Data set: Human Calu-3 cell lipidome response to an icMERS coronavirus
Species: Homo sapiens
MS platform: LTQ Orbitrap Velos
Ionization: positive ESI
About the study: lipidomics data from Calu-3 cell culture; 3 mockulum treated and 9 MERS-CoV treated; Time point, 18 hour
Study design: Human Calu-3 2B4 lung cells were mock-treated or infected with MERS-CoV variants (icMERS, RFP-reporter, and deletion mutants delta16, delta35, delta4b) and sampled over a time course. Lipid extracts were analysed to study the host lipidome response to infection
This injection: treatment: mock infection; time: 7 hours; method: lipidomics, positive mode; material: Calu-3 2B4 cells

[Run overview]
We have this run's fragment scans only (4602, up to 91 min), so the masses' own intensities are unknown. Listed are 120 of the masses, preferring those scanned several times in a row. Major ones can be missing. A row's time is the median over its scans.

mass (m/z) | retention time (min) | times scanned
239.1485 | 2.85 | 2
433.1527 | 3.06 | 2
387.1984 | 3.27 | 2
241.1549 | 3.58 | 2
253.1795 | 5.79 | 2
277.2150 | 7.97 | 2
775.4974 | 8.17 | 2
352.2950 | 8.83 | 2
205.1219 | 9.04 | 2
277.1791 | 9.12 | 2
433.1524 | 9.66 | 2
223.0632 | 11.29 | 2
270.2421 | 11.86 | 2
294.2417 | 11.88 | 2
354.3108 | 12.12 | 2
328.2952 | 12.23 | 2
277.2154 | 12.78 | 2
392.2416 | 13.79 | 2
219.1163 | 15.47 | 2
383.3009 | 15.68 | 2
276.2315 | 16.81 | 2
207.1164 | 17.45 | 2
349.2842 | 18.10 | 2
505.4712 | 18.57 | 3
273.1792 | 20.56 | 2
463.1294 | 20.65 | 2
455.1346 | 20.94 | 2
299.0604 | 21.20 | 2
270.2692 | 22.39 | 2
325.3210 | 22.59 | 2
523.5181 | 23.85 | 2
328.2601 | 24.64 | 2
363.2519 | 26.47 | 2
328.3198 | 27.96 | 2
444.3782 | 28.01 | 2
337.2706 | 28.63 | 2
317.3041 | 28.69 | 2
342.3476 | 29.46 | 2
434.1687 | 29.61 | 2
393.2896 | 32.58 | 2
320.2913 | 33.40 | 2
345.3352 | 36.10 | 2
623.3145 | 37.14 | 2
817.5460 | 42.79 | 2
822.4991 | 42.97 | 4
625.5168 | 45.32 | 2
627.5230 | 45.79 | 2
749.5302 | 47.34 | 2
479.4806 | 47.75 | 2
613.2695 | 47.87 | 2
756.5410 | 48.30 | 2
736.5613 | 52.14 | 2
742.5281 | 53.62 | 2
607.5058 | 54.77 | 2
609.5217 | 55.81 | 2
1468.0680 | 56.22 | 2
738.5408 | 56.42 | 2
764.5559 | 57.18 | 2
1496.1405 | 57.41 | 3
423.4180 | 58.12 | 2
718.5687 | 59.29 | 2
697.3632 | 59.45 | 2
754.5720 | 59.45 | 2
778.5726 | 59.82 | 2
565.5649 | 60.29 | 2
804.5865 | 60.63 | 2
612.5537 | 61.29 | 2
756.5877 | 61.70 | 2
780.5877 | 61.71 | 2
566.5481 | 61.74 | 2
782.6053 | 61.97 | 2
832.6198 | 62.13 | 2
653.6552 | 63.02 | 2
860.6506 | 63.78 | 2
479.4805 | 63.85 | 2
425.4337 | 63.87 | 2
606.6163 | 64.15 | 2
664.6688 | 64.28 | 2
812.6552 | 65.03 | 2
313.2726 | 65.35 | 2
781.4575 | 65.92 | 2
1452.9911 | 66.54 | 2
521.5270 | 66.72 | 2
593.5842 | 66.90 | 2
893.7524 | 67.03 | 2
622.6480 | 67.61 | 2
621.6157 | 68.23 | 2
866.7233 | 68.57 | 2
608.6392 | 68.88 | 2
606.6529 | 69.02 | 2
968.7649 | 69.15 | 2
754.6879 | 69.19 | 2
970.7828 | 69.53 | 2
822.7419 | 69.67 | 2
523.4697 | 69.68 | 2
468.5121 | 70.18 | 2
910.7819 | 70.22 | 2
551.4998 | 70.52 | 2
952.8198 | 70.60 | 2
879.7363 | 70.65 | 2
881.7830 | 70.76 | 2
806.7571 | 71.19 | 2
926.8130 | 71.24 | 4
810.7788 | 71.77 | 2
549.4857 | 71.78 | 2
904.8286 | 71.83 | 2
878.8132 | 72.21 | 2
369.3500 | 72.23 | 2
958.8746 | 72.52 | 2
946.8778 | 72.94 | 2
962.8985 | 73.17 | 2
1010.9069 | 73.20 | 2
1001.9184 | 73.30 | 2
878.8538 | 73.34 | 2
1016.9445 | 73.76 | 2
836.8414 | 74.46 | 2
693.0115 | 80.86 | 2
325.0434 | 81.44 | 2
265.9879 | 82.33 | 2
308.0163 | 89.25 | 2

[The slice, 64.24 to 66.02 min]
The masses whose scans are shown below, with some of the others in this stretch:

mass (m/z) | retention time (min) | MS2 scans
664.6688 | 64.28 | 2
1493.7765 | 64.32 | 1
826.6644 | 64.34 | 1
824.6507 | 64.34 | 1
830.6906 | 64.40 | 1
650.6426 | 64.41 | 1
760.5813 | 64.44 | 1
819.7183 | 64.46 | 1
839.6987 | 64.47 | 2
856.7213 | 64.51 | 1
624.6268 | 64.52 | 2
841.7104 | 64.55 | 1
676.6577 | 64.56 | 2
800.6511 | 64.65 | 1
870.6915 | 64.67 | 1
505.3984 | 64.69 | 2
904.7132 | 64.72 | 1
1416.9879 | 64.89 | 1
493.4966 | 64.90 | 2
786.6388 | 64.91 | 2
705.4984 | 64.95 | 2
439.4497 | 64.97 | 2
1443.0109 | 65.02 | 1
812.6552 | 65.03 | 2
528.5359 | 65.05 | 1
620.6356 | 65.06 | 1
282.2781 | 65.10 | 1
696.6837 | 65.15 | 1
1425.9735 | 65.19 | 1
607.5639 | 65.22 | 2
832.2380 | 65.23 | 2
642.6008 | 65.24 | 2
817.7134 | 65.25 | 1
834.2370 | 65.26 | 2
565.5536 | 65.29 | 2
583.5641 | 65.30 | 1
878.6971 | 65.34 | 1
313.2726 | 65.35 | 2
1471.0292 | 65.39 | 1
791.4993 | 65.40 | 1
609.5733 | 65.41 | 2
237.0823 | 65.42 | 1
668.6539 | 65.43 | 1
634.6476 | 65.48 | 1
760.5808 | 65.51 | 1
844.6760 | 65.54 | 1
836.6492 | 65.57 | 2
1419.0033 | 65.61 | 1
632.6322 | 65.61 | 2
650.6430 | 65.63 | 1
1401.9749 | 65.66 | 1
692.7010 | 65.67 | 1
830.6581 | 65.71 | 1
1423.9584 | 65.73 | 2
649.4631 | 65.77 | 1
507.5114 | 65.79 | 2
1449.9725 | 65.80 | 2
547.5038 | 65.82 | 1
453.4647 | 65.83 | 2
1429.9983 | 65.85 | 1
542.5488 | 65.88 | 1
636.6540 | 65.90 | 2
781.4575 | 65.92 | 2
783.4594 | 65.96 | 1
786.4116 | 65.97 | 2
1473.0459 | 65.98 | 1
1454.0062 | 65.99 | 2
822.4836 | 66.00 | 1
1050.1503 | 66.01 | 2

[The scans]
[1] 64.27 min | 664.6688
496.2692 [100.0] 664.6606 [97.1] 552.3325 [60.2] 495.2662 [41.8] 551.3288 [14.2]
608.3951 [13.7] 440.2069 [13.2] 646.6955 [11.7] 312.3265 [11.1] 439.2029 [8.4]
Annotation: Likely inorganic or metal-containing ion. A better scan would help confirm this. Confidence 0.78.

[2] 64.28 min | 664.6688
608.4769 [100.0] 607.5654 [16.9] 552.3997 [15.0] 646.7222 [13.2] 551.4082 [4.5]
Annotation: Likely inorganic or metal-containing ion. A better scan would help confirm this. Confidence 0.78.

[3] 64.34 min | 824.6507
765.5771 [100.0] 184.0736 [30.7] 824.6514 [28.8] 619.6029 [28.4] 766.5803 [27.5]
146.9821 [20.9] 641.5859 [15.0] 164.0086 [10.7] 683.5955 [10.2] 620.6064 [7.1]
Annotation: A weak lead: PC O-38:1, C46H92NO7P, [M+Na]+. Confidence 0.58.
Fragment ions:
- 146.9821 = C2H5NaO4P+
- 164.0086 = C2H8NNaO4P+
- 765.5771 = C43H83NaO7P+ (C3H9N lost)
- 824.6514 = C46H92NNaO7P+ precursor

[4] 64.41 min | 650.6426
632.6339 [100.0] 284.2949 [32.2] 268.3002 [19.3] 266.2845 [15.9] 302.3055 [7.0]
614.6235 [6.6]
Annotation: A weak lead: Cer 42:1;O2, C42H83NO3, [M+H]+. Confidence 0.67.
Fragment ions:
- 266.2845 = C18H36N+
- 268.3002 = C18H38N+
- 284.2949 = C18H38NO+
- 302.3055 = C18H40NO2+
- 614.6235 = C42H80NO+ (2 H2O lost)
- 632.6339 = C42H82NO2+ (H2O lost)

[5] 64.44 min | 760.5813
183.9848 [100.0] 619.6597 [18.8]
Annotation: Ion formula C42H83NO8P+; adduct and structure open. A better scan would help confirm this. Some main peaks are unassigned, so the spectrum may be mixed.

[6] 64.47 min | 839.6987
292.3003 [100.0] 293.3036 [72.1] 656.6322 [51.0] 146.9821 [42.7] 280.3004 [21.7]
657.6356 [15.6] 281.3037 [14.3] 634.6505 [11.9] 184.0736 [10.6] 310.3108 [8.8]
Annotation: A weak lead: SM 42:0;O2, C47H97N2O6P, [M+Na]+. Confidence 0.59.
Fragment ions:
- 146.9821 = C2H5NaO4P+
- 280.3004 = C19H38N+
- 292.3003 = C20H38N+
- 310.3108 = C20H40NO+
- 634.6505 = C42H84NO2+

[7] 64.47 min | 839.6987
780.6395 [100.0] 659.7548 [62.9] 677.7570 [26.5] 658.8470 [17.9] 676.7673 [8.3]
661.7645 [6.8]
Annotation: Tentative composition C47H97N2NaO6P+. A better scan would help confirm this.

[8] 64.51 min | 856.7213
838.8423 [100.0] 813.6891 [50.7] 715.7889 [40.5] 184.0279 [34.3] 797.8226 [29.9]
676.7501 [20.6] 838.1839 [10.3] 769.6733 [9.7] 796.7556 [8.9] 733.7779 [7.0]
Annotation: Tentative composition C50H98NO9+. A better scan would help confirm this. Some main peaks are unassigned, so the spectrum may be mixed.

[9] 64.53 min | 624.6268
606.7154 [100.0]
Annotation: Ion formula C40H82NO3+; adduct and structure open. A better scan would help confirm this. Some main peaks are unassigned, so the spectrum may be mixed.

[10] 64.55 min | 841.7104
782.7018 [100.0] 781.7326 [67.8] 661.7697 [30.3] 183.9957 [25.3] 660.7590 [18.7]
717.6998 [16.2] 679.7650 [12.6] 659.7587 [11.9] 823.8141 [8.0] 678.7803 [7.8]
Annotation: Tentative composition C49H98N2O6P+. A better scan would help confirm this. Confidence 0.52.
Fragment ions:
- 717.6998 = C43H94N2O3P+ (C6H4O3 lost)

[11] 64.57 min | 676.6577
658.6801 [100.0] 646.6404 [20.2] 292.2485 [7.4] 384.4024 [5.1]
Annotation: Likely inorganic or metal-containing ion. Confidence 0.80.

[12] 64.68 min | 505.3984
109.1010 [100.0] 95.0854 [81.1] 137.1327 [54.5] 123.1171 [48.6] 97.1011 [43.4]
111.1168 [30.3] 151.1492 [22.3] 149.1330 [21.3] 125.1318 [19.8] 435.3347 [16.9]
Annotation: Tentative composition C30H53N2O4+. A better scan would help confirm this. Confidence 0.81.
Fragment ions:
- 95.0854 = C7H11+
- 97.1011 = C7H13+
- 109.1010 = C8H13+
- 111.1168 = C8H15+
- 123.1171 = C9H15+
- 125.1318 = C9H17+
- 137.1327 = C10H17+
- 149.1330 = C11H17+
- 151.1492 = C11H19+
- 435.3347 = C26H45NO4+•

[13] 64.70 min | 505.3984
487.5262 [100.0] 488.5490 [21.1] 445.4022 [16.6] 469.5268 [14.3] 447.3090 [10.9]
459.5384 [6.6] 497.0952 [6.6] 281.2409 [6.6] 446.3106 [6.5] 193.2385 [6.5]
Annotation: Tentative composition C30H53N2O4+. A better scan would help confirm this.

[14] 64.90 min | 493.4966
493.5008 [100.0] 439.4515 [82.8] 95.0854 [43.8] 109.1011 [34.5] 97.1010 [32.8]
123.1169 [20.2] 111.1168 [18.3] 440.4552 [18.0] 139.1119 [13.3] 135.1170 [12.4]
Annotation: Tentative composition C33H65O2+. A better scan would help confirm this. Confidence 0.72.
Fragment ions:
- 95.0854 = C7H11+
- 97.1010 = C7H13+
- 109.1011 = C8H13+
- 111.1168 = C8H15+
- 123.1169 = C9H15+
- 135.1170 = C10H15+
- 139.1119 = C9H15O+
- 439.4515 = C29H59O2+ (C4H6 lost)
- 493.5008 = C33H65O2+ precursor

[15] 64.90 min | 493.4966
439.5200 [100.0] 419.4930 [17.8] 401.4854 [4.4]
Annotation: Tentative composition C33H65O2+. A better scan would help confirm this. Some main peaks are unassigned, so the spectrum may be mixed.

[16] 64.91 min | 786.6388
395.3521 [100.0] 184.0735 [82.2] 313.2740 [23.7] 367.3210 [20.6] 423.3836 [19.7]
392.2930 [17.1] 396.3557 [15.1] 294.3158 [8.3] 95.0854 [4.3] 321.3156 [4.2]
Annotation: A weak lead: PE O-40:2, C45H88NO7P, [M+H]+. Confidence 0.55.
Fragment ions:
- 95.0854 = C7H11+
- 184.0735 = C5H15NO4P+
- 294.3158 = C20H40N+
- 313.2740 = C19H37O3+
- 321.3156 = C22H41O+
- 367.3210 = C23H43O3+
- 392.2930 = C20H43NO4P+
- 395.3521 = C25H47O3+
- 423.3836 = C27H51O3+

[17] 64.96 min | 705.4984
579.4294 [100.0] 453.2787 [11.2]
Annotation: Tentative composition C45H70O4P+. A better scan would help confirm this.

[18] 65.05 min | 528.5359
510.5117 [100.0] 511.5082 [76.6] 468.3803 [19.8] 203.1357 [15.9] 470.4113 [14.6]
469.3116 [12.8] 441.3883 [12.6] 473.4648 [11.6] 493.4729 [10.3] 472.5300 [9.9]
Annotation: Tentative composition C33H70NO3+. A better scan would help confirm this.

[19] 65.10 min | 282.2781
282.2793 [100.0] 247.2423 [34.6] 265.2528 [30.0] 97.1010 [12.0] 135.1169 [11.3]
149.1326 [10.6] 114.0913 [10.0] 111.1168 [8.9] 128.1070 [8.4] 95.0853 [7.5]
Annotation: A weak lead: FA 18:1 amide, C18H35NO, [M+H]+. Confidence 0.61.
Fragment ions:
- 95.0853 = C7H11+ (C11H25NO lost)
- 97.1010 = C7H13+ (C11H23NO lost)
- 111.1168 = C8H15+ (C10H21NO lost)
- 114.0913 = C6H12NO+ (C12H24 lost)
- 128.1070 = C7H14NO+ (C11H22 lost)
- 135.1169 = C10H15+
- 149.1326 = C11H17+
- 247.2423 = C18H31+ (H2O + NH3 lost)
- 265.2528 = C18H33O+ (NH3 lost)
- 282.2793 = C18H36NO+ precursor

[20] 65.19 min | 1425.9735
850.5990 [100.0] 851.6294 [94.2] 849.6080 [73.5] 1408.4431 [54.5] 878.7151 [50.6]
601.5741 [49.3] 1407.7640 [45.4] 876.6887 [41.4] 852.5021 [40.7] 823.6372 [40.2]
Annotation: Tentative composition C79H143O17P2+. Another ion of the same compound would help confirm this. Some main peaks are unassigned, so the spectrum may be mixed.

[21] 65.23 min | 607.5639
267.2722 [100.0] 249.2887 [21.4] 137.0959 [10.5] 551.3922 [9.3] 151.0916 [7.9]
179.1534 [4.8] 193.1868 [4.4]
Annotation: Ion formula C39H75O4+; adduct and structure open. A better scan would help confirm this.

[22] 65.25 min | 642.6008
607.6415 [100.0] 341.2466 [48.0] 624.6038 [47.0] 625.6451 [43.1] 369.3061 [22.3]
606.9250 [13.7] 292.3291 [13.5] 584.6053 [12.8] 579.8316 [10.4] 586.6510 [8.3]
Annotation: Tentative composition C39H80NO5+.

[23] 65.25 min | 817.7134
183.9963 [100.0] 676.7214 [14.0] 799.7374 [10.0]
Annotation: Tentative composition C47H98N2O6P+. A better scan would help confirm this.

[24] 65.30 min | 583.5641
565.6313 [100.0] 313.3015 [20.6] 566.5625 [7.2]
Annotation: Tentative composition C37H75O4+. A better scan would help confirm this. Some main peaks are unassigned, so the spectrum may be mixed.

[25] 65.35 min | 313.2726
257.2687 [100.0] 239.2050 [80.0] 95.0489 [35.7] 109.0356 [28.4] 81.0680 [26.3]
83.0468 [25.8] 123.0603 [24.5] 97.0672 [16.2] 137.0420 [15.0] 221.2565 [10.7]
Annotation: Tentative composition C19H37O3+. A better scan would help confirm this. Some main peaks are unassigned, so the spectrum may be mixed.

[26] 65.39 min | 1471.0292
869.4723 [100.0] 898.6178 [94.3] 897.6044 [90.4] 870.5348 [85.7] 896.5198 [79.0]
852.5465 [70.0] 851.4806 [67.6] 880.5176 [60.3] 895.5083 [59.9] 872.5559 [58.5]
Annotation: Tentative composition C81H150NO17P2+. A better scan would help confirm this. Some main peaks are unassigned, so the spectrum may be mixed.

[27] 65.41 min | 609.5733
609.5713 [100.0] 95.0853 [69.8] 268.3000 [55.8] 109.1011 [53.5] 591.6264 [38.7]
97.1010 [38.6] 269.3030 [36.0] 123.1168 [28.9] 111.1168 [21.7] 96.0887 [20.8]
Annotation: Small ions: 123.1168 C9H15+, 111.1168 C8H15+, 109.1011 C8H13+, 97.1010 C7H13+, 95.0853 C7H11+.

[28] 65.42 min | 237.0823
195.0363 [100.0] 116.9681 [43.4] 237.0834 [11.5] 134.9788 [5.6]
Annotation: Likely inorganic or metal-containing ion. Confidence 0.93.

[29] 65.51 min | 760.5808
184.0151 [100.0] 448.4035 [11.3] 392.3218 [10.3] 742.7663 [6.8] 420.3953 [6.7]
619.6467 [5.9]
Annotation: A weak lead: PC 34:1, C42H82NO8P, [M+H]+. A better scan would help confirm this. Confidence 0.62.
Fragment ions:
- 184.0151 = C7H7NO3P+

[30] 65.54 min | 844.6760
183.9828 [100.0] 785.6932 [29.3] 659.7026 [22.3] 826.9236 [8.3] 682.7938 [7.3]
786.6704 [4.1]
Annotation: Tentative composition C48H95NO8P+. A better scan would help confirm this. Some main peaks are unassigned, so the spectrum may be mixed.

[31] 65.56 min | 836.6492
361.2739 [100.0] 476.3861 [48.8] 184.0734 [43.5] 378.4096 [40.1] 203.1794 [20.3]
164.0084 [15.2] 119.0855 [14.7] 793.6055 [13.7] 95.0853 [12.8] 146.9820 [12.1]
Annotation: Ion formula C49H91NO7P+; adduct and structure open. Confidence 0.98.
Fragment ions:
- 95.0853 = C7H11+
- 119.0855 = C9H11+
- 184.0734 = C5H15NO4P+
- 203.1794 = C15H23+
- 361.2739 = C23H37O3+
- 378.4096 = C26H52N+
- 476.3861 = C26H55NO4P+

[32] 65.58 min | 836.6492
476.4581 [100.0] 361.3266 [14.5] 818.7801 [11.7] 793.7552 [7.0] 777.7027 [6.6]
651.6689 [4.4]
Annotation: Ion formula C49H91NO7P+; adduct and structure open. A better scan would help confirm this. Confidence 0.96.

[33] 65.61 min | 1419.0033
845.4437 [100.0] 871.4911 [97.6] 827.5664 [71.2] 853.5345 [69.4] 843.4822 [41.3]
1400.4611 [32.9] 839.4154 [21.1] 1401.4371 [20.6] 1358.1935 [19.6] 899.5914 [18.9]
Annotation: Tentative composition C77H146NO17P2+. A better scan would help confirm this. Some main peaks are unassigned, so the spectrum may be mixed.

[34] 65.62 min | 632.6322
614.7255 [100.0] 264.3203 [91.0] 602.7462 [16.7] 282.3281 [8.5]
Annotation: Tentative composition C42H82NO2+. A better scan would help confirm this. Some main peaks are unassigned, so the spectrum may be mixed.

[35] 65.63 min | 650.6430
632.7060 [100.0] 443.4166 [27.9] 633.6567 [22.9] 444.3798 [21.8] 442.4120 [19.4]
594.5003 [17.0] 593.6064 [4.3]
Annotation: Tentative composition C42H84NO3+. A better scan would help confirm this.

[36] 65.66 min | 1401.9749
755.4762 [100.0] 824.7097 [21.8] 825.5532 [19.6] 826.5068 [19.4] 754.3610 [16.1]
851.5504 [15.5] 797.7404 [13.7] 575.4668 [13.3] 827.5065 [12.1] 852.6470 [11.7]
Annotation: Tentative composition C77H143O17P2+. Another ion of the same compound would help confirm this. Some main peaks are unassigned, so the spectrum may be mixed.

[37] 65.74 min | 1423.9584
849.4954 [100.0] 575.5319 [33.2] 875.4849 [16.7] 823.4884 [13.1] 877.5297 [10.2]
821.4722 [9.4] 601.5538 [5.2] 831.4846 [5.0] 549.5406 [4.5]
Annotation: Tentative composition C77H142NaO17P2+. A better scan would help confirm this. Some main peaks are unassigned, so the spectrum may be mixed.

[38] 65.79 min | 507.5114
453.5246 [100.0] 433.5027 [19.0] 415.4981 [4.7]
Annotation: Tentative composition C34H67O2+. A better scan would help confirm this.

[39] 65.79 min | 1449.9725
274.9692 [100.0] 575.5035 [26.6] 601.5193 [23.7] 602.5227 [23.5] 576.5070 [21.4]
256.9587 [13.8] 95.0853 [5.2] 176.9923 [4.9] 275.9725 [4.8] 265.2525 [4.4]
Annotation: Tentative composition C79H144NaO17P2+. Confidence 0.64.
Fragment ions:
- 95.0853 = C7H11+
- 176.9923 = C3H7NaO5P+
- 256.9587 = C3H8NaO8P2+
- 265.2525 = C18H33O+
- 274.9692 = C3H10NaO9P2+

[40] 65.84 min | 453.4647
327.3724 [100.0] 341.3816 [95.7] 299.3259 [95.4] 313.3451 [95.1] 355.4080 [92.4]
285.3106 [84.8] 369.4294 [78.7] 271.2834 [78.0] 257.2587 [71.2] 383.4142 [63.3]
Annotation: Tentative composition C30H61O2+. Some main peaks are unassigned, so the spectrum may be mixed.

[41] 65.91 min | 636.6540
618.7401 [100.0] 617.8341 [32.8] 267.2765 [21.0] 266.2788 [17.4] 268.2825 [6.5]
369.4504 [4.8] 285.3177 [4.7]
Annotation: Tentative composition C42H84NO2+. What was isolated is the M+2 isotope of that ion.

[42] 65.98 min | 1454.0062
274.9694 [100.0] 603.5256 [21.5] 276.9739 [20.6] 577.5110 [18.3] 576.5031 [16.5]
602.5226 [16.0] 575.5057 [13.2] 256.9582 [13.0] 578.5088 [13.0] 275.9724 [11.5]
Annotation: Tentative composition C81H147O17P2+. Another ion of the same compound would help confirm this.

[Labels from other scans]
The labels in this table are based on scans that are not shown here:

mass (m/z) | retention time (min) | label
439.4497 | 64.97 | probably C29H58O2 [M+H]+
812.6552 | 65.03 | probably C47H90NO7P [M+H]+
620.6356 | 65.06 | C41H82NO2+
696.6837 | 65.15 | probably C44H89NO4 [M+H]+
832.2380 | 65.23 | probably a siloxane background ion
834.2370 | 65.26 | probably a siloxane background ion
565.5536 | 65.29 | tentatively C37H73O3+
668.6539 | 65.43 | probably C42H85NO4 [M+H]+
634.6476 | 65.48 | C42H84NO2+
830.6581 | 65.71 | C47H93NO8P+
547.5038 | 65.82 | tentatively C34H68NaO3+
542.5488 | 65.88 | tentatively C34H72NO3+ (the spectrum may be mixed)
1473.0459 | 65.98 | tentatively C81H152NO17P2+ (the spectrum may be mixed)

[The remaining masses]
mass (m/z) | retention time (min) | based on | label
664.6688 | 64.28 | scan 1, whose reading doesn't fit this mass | unassigned
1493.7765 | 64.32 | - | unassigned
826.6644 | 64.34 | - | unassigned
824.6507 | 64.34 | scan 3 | tentatively PC O-38:1, C46H92NO7P [M+Na]+
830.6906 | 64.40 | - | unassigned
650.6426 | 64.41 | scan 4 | tentatively Cer 42:1;O2, C42H83NO3 [M+H]+
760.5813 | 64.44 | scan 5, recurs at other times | probably C42H83NO8P+ (the spectrum may be mixed) (perhaps background, or a peak's tail)
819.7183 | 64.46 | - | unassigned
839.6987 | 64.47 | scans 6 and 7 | tentatively SM 42:0;O2, C47H97N2O6P [M+Na]+
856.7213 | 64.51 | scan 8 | tentatively C50H98NO9+ (the spectrum may be mixed)
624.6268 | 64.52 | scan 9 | probably C40H82NO3+ (the spectrum may be mixed)
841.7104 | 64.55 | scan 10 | tentatively C49H98N2O6P+
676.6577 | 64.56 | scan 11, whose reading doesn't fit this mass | unassigned
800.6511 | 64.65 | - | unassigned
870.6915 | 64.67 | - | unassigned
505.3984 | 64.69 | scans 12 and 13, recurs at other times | tentatively C30H53N2O4+ (perhaps background, or a peak's tail)
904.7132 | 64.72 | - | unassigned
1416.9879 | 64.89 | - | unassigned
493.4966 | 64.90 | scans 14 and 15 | tentatively C33H65O2+
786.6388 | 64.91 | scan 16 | tentatively PE O-40:2, C45H88NO7P [M+H]+
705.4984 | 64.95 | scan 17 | tentatively C45H70O4P+
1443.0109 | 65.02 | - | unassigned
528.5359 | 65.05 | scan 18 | tentatively C33H70NO3+
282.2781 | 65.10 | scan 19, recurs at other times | tentatively FA 18:1 amide, C18H35NO [M+H]+, usually a lab contaminant (perhaps background, or a peak's tail)
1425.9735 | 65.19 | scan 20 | tentatively C79H143O17P2+ (the spectrum may be mixed)
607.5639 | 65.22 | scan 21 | probably C39H75O4+
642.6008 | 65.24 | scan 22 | tentatively C39H80NO5+
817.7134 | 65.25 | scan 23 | tentatively C47H98N2O6P+
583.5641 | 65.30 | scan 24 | tentatively C37H75O4+ (the spectrum may be mixed)
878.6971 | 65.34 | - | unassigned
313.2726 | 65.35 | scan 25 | tentatively C19H37O3+ (the spectrum may be mixed)
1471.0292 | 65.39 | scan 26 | tentatively C81H150NO17P2+ (the spectrum may be mixed)
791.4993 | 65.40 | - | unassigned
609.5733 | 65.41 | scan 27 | unassigned
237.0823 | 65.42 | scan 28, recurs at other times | probably an inorganic or metal-containing ion (perhaps background, or a peak's tail)
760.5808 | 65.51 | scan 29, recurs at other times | tentatively PC 34:1, C42H82NO8P [M+H]+ (perhaps background, or a peak's tail)
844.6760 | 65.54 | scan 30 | tentatively C48H95NO8P+ (the spectrum may be mixed)
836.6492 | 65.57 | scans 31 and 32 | C49H91NO7P+
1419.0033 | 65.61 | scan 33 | tentatively C77H146NO17P2+ (the spectrum may be mixed)
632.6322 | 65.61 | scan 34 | tentatively C42H82NO2+ (the spectrum may be mixed)
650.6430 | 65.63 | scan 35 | tentatively C42H84NO3+
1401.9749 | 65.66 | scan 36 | tentatively C77H143O17P2+ (the spectrum may be mixed)
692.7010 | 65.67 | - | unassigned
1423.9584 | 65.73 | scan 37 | tentatively C77H142NaO17P2+ (the spectrum may be mixed)
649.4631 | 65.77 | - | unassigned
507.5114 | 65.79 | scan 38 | tentatively C34H67O2+
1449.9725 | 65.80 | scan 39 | tentatively C79H144NaO17P2+
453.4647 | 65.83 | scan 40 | tentatively C30H61O2+ (the spectrum may be mixed)
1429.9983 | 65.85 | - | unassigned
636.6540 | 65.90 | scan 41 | perhaps an isotope peak of C42H84NO2+
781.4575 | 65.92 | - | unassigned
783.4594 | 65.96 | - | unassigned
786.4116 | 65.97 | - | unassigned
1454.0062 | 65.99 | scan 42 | tentatively C81H147O17P2+
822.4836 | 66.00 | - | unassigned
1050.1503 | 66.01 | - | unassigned